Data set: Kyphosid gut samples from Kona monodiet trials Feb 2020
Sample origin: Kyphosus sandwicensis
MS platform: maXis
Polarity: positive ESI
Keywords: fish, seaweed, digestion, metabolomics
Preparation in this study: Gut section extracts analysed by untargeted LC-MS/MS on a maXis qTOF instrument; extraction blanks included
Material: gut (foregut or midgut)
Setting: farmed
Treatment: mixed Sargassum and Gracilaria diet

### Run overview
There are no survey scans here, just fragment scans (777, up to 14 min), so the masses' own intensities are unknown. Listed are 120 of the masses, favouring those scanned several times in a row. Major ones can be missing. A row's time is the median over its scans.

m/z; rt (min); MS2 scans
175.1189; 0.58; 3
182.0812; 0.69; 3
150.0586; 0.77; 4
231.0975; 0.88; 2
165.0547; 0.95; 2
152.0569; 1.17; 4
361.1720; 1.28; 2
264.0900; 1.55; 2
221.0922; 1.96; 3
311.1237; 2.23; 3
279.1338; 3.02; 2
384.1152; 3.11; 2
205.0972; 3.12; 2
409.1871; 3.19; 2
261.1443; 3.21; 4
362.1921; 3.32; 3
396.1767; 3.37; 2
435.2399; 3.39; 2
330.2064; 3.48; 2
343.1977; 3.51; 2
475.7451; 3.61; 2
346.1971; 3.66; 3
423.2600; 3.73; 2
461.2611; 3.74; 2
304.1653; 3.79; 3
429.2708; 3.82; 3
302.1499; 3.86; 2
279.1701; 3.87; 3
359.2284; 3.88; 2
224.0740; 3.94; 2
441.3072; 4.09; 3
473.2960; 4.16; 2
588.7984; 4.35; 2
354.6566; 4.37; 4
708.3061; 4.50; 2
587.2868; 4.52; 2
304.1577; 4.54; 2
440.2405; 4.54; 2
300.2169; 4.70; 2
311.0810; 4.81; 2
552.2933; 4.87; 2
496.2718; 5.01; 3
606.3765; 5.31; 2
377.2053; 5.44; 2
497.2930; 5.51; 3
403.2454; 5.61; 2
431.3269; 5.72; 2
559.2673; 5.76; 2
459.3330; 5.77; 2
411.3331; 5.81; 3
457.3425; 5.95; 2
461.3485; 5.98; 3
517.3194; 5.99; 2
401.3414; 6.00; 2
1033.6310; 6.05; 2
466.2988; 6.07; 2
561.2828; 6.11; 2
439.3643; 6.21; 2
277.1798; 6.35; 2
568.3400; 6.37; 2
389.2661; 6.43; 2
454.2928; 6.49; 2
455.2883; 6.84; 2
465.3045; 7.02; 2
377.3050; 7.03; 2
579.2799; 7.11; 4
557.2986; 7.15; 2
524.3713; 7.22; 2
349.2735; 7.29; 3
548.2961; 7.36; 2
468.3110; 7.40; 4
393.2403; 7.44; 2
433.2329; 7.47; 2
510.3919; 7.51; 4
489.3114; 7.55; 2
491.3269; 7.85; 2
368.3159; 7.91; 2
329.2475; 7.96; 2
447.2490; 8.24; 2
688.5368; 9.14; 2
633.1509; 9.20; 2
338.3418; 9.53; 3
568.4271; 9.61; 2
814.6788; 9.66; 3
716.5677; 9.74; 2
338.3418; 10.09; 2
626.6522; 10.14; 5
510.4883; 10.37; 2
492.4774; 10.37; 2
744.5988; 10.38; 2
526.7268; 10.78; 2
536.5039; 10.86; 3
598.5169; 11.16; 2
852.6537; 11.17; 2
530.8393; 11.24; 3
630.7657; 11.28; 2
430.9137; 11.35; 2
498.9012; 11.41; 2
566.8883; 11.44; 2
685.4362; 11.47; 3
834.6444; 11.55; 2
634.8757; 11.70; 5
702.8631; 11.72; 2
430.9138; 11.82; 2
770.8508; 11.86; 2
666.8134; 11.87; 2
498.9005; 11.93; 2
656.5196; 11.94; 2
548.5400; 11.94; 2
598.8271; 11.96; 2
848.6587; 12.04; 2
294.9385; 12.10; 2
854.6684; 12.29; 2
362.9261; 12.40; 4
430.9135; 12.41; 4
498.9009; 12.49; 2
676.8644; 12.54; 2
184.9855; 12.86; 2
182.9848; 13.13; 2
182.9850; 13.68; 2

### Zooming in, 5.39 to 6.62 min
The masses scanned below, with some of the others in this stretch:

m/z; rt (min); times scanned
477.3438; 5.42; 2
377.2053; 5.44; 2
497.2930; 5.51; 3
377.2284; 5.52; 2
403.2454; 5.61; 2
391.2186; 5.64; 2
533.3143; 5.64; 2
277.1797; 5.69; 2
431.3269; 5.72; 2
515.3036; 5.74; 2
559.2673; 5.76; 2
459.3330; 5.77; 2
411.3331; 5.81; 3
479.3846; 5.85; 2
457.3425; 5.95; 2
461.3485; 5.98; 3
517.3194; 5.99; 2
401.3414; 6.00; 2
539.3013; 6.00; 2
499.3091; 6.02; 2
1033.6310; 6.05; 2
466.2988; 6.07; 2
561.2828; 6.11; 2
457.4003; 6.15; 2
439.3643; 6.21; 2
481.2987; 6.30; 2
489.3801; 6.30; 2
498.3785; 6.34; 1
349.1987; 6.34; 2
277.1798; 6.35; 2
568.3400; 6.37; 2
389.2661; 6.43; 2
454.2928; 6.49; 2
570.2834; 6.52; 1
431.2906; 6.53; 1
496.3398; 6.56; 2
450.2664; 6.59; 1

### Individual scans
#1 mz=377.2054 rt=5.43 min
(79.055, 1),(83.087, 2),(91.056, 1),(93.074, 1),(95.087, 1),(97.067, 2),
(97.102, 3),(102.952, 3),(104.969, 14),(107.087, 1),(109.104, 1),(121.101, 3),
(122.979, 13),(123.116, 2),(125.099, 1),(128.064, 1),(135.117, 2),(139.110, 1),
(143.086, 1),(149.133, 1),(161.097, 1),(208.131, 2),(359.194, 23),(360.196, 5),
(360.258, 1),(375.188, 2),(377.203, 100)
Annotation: Low-mass fragments fit 149.133 C11H17+, 135.117 C10H15+, 121.101 C9H13+, 97.102 C7H13+. No formula scored well. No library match.

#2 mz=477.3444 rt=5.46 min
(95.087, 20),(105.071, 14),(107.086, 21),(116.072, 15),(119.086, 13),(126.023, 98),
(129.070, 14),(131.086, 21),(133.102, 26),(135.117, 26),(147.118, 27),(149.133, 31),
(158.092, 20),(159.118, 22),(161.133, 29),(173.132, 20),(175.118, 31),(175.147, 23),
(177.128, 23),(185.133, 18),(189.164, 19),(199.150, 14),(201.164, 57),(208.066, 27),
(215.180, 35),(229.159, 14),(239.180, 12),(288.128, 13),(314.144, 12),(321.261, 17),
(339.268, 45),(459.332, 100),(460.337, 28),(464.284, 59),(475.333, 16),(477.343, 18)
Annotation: Ion formula probably C26H45N4O4+. This scan alone may not settle the call. (p = 0.70).
Peak assignments:
  477.343: precursor
  339.268: C22H33N3+•
  239.180: C18H23+
  229.159: C16H21O+
  215.180: C16H23+
  201.164: C15H21+
  189.164: C14H21+
  185.133: C14H17+
  177.128: C12H17O+
  173.132: C13H17+
  161.133: C12H17+
  159.118: C12H15+
  158.092: C6H12N3O2+
  149.133: C11H17+
  147.118: C11H15+
  135.117: C10H15+
  133.102: C10H13+
  131.086: C10H11+
  129.070: C10H9+
  119.086: C9H11+
  107.086: C8H11+
  105.071: C8H9+

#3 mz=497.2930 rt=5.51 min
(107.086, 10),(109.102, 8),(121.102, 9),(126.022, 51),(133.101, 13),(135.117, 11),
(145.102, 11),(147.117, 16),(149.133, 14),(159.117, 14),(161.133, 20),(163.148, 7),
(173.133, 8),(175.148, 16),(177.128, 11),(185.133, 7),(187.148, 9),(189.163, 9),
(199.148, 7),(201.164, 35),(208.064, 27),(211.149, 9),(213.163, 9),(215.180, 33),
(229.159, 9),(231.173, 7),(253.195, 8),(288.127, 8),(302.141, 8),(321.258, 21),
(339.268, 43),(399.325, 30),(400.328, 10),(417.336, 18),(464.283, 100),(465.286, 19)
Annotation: The ion is C27H45O6S+. This scan alone may not settle the call. (p = 0.98).
Peak assignments:
  417.336: C27H45O3+ (SO3 lost)
  399.325: C27H43O2+ (H2O4S lost)
  339.268: C24H35O+
  321.258: C24H33+
  253.195: C19H25+
  229.159: C16H21O+
  215.180: C16H23+
  211.149: C16H19+
  201.164: C15H21+
  199.148: C15H19+
  189.163: C14H21+
  187.148: C14H19+
  185.133: C14H17+
  177.128: C12H17O+
  175.148: C13H19+
  173.133: C13H17+
  163.148: C12H19+
  161.133: C12H17+
  159.117: C12H15+
  149.133: C11H17+
  147.117: C11H15+
  145.102: C11H13+
  135.117: C10H15+
  133.101: C10H13+
  121.102: C9H13+
  109.102: C8H13+
  107.086: C8H11+

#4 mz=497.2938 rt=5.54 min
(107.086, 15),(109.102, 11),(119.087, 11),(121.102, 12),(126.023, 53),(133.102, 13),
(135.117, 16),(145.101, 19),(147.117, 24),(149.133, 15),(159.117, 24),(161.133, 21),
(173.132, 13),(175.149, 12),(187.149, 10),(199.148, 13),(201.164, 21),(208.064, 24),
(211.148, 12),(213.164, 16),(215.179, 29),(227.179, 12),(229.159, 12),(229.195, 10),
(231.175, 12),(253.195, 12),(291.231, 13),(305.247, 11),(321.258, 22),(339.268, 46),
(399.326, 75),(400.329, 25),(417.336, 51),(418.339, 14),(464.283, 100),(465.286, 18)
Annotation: The ion is C27H45O6S+. (p = 1.00).
Peak assignments:
  417.336: C27H45O3+ (SO3 lost)
  399.326: C27H43O2+ (H2O4S lost)
  339.268: C24H35O+
  321.258: C24H33+
  305.247: C20H33O2+ (C7H12O4S lost)
  231.175: C16H23O+
  229.195: C17H25+
  229.159: C16H21O+
  227.179: C17H23+
  215.179: C16H23+
  213.164: C16H21+
  211.148: C16H19+
  201.164: C15H21+
  199.148: C15H19+
  187.149: C14H19+
  175.149: C13H19+
  173.132: C13H17+
  161.133: C12H17+
  159.117: C12H15+
  149.133: C11H17+
  147.117: C11H15+
  145.101: C11H13+
  135.117: C10H15+
  133.102: C10H13+
  121.102: C9H13+
  119.087: C9H11+
  109.102: C8H13+
  107.086: C8H11+

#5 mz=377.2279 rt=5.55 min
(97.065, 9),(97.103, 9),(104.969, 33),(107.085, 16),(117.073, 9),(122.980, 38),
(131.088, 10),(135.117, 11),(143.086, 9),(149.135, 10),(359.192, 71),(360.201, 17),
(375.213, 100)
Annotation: Low-mass fragments fit 143.086 C11H11+, 135.117 C10H15+, 97.065 C6H9O+. No formula scored well. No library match.

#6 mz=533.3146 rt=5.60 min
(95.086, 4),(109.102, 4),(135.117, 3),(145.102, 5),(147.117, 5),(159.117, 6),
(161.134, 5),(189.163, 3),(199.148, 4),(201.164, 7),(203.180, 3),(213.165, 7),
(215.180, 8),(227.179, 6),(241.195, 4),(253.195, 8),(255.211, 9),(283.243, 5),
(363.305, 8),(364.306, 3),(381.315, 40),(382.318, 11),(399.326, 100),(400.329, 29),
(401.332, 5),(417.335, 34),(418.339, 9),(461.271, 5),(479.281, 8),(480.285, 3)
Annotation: The ion is C27H49O8S+.

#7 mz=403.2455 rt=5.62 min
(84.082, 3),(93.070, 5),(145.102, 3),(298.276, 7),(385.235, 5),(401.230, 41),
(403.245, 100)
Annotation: Ion C22H36NaO5+, likely [M+Na]+ of C22H36O5; structure open.

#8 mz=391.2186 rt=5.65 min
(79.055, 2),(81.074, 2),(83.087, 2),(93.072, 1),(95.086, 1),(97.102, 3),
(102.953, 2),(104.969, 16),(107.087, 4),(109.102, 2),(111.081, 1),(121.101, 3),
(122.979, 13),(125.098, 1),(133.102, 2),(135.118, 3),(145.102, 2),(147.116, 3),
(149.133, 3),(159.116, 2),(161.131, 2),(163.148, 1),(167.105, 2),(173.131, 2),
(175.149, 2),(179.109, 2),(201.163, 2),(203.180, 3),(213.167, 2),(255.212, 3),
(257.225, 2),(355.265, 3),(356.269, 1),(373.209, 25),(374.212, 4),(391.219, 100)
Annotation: Neutral losses: H2O to 373.209. Low-mass fragments fit 135.118 C10H15+, 133.102 C10H13+, 111.081 C7H11O+, 109.102 C8H13+, 95.086 C7H11+. No formula scored well. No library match.

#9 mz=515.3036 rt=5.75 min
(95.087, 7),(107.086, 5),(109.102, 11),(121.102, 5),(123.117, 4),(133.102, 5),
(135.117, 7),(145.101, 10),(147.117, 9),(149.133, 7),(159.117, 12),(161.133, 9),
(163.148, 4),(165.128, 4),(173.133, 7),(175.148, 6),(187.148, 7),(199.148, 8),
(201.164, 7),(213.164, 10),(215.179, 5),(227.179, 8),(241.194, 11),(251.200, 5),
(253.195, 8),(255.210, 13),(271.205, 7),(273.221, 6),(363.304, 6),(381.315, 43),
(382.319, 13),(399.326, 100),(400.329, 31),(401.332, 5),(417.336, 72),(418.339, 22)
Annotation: Ion C27H47O7S+, likely [M+H]+ of C27H46O7S; structure open.

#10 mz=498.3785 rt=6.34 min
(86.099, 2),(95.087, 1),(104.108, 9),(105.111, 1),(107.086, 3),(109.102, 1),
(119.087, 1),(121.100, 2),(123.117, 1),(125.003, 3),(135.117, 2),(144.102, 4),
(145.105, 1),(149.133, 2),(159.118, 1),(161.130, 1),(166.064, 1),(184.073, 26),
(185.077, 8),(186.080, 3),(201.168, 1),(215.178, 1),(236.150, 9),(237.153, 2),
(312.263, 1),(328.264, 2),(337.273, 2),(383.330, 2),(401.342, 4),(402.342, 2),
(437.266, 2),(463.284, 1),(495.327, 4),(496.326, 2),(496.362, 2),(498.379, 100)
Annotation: [M+H]+ of LDGTS 18:2, C28H51NO6 (rule-based lipid annotation).
Peak assignments:
  498.379: precursor
  401.342: C27H45O2+
  337.273: C21H37O3+ (C7H15NO3 lost)
  236.150: C10H22NO5+
  159.118: C12H15+
  149.133: C11H17+
  144.102: C7H14NO2+
  135.117: C10H15+
  123.117: C9H15+
  119.087: C9H11+
  107.086: C8H11+
  95.087: C7H11+

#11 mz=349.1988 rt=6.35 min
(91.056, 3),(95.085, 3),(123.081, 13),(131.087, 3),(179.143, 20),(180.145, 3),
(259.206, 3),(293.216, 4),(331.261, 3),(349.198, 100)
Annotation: Ion formula probably C18H30NaO5+. The call may need more than this one scan. (p = 0.62).
Peak assignments:
  349.198: precursor
  179.143: C12H19O+ (C6H11NaO4 lost)
  123.081: C8H11O+
  95.085: C7H11+

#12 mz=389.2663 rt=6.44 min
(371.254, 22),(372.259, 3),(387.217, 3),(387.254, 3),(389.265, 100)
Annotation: The ion is C22H38NaO4+. This scan alone may not settle the call.

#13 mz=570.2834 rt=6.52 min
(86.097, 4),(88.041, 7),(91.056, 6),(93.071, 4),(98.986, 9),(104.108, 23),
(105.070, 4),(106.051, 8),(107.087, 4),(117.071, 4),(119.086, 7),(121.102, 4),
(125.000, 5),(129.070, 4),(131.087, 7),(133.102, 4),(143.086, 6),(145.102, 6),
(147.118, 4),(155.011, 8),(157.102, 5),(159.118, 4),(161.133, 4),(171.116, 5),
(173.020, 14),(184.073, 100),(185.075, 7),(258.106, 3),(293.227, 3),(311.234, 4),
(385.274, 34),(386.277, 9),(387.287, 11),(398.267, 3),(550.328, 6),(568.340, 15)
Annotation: Ion C28H45NO9P+, likely [M+H]+ of C28H44NO9P; structure open. (p = 0.93). Class: Glycerophospholipids.
Peak assignments:
  385.274: C25H37O3+ (C3H8NO6P lost)
  184.073: C5H15NO4P+
  173.020: C3H10O6P+
  171.116: C13H15+
  157.102: C12H13+
  155.011: C3H8O5P+
  145.102: C11H13+
  143.086: C11H11+
  131.087: C10H11+
  125.000: C2H6O4P+
  119.086: C9H11+
  117.071: C9H9+
  106.051: C3H8NO3+
  104.108: C5H14NO+

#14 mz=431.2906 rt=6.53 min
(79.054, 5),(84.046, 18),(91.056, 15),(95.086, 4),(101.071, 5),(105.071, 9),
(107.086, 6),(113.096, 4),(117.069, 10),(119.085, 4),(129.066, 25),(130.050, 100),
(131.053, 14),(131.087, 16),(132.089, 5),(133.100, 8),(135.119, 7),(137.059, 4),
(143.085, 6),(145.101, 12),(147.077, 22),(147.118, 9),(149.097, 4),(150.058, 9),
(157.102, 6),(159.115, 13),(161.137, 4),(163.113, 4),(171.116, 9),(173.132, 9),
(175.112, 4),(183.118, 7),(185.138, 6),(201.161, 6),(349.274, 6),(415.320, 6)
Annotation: Low-mass fragments fit 173.132 C13H17+, 157.102 C12H13+, 147.077 C5H11N2O3+, 145.101 C11H13+, 130.050 C5H8NO3+, 129.066 C5H9N2O2+, 105.071 C8H9+. No formula scored well. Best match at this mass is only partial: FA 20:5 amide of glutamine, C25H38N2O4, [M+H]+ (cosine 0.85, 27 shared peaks).

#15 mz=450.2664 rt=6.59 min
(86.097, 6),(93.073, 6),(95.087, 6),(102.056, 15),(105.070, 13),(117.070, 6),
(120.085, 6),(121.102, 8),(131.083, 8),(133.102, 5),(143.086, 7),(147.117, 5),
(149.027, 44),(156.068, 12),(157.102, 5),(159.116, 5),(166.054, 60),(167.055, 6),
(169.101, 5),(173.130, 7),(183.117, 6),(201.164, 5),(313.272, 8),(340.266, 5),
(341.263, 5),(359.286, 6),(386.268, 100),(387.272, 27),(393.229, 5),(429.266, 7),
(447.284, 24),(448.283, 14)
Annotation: Low-mass fragments fit 147.117 C11H15+, 143.086 C11H11+, 117.070 C9H9+, 86.097 C5H12N+. No formula scored well. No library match.

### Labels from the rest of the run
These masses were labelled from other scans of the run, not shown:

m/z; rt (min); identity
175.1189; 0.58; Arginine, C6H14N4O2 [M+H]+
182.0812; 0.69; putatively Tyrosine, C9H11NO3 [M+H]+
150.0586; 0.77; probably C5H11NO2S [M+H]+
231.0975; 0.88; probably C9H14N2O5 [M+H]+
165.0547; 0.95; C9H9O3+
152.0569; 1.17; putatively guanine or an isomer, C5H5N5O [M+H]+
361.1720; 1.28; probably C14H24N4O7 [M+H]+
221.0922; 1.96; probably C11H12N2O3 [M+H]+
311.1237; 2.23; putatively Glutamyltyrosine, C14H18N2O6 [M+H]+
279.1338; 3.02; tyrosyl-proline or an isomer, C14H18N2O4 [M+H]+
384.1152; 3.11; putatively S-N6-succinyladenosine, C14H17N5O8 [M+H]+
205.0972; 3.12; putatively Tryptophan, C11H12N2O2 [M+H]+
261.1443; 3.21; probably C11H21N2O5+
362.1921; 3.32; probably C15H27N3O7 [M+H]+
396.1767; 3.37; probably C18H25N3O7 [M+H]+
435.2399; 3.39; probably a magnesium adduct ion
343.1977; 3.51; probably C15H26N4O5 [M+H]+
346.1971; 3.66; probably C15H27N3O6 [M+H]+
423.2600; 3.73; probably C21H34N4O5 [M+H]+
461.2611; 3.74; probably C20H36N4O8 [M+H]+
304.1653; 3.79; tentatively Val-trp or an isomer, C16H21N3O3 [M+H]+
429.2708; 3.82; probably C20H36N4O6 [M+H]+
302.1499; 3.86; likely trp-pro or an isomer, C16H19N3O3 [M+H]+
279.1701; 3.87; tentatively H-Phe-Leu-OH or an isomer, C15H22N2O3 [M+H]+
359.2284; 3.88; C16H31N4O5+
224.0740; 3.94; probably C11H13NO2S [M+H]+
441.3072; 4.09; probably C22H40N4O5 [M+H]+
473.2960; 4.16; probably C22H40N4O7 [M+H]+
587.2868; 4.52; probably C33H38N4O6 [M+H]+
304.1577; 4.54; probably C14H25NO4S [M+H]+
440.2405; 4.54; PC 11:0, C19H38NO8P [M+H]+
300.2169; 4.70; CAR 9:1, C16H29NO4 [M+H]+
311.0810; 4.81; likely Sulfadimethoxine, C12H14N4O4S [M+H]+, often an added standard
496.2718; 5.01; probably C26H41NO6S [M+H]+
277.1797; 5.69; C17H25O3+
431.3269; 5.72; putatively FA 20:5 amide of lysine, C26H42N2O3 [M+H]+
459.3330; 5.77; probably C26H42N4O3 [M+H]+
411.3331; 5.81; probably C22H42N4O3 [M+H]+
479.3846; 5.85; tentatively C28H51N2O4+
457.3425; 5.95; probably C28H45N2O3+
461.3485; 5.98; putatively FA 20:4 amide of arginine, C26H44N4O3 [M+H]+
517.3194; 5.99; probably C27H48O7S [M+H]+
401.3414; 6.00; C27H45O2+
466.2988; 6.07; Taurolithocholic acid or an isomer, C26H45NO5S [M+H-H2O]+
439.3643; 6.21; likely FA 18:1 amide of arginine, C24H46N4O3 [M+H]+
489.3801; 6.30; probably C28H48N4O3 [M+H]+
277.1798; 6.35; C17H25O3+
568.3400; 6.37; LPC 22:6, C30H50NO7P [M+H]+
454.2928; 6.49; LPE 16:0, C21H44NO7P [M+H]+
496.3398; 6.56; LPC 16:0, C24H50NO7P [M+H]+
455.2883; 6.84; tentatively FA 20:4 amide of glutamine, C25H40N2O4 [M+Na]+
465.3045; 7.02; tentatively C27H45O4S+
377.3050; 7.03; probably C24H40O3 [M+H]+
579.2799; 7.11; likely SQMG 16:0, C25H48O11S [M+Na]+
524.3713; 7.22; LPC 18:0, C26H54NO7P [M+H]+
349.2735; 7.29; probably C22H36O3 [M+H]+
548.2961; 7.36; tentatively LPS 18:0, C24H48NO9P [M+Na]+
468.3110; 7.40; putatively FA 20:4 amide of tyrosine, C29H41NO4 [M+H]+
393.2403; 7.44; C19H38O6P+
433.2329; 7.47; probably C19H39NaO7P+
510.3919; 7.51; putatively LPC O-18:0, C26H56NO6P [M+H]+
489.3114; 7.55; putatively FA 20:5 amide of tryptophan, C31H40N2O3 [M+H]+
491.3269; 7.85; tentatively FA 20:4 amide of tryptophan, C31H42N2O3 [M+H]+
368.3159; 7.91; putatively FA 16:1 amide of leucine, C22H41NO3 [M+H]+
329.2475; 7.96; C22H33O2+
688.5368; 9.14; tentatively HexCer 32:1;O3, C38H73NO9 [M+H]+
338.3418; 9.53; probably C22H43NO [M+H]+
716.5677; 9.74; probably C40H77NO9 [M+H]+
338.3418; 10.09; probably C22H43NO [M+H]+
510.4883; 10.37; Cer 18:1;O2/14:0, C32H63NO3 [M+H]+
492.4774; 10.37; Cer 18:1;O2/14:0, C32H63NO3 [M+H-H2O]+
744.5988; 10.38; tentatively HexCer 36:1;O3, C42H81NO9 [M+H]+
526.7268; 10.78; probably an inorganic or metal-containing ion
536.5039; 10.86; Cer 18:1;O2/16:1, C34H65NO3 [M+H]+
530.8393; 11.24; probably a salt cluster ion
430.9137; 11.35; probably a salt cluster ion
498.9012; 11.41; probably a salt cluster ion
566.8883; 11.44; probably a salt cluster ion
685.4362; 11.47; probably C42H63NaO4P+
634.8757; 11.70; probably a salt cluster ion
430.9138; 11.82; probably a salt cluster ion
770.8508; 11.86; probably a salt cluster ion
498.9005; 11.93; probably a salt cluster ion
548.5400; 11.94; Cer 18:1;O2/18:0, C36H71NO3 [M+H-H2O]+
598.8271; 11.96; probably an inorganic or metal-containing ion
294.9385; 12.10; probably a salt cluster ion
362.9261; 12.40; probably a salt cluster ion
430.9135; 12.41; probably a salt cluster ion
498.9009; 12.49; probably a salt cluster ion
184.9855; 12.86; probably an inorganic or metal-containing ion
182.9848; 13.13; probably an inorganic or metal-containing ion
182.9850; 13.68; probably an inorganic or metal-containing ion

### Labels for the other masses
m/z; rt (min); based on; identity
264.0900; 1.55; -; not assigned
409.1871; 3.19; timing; probably [2M+H]+ of the molecule that gives 205.0972 (putatively Tryptophan)
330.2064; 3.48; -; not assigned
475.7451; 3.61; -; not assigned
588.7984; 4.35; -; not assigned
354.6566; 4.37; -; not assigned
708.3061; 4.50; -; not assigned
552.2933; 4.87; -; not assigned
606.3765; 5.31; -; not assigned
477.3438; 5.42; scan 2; tentatively C26H45N4O4+
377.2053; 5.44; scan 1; not assigned
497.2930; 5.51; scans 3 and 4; probably C27H45O6S+
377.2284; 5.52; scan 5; not assigned
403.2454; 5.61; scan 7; probably C22H36O5 [M+Na]+
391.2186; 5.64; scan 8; not assigned
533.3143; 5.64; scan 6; probably C27H49O8S+
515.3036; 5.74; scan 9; probably C27H46O7S [M+H]+
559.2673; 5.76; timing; probably [M+2Na-H]+ of the molecule that gives 515.3036 (C27H46O7S)
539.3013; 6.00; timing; probably [M+Na]+ of the molecule that gives 517.3194 (C27H48O7S)
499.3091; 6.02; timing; probably [M+H-H2O]+ of the molecule that gives 517.3194 (C27H48O7S)
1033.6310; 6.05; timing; probably [2M+H]+ of the molecule that gives 517.3194 (C27H48O7S)
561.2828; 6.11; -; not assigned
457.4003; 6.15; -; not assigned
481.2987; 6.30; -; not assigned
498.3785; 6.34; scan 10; LDGTS 18:2, C28H51NO6 [M+H]+
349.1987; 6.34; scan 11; tentatively C18H30NaO5+
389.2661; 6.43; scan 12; probably C22H38NaO4+
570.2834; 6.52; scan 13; probably C28H44NO9P [M+H]+
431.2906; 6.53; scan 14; not assigned
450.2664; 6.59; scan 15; not assigned
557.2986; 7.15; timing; probably [M+H]+ of the molecule that gives 579.2799 (likely SQMG 16:0)
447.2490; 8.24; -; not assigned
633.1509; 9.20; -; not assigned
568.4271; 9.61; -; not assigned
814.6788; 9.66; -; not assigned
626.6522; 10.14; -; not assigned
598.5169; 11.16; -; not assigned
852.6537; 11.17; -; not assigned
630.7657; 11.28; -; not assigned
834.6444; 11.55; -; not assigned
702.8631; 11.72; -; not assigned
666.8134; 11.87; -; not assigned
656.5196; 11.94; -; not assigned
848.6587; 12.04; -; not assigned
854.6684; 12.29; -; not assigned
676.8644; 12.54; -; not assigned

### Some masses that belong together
- At 3.12 min, 2 masses probably come from one molecule, putatively Tryptophan (C11H12N2O2): 205.0972 [M+H]+ and 409.1871 [2M+H]+.
- At 5.74 min, 2 masses probably come from one molecule, C27H46O7S: 515.3036 [M+H]+ and 559.2673 [M+2Na-H]+.
- At 5.99 min, 4 masses probably come from one molecule, C27H48O7S: 517.3194 [M+H]+, 539.3013 [M+Na]+, 499.3091 [M+H-H2O]+ and 1033.6310 [2M+H]+.
- At 7.11 min, 2 masses probably come from one molecule, likely SQMG 16:0 (C25H48O11S): 579.2799 [M+Na]+ and 557.2986 [M+H]+.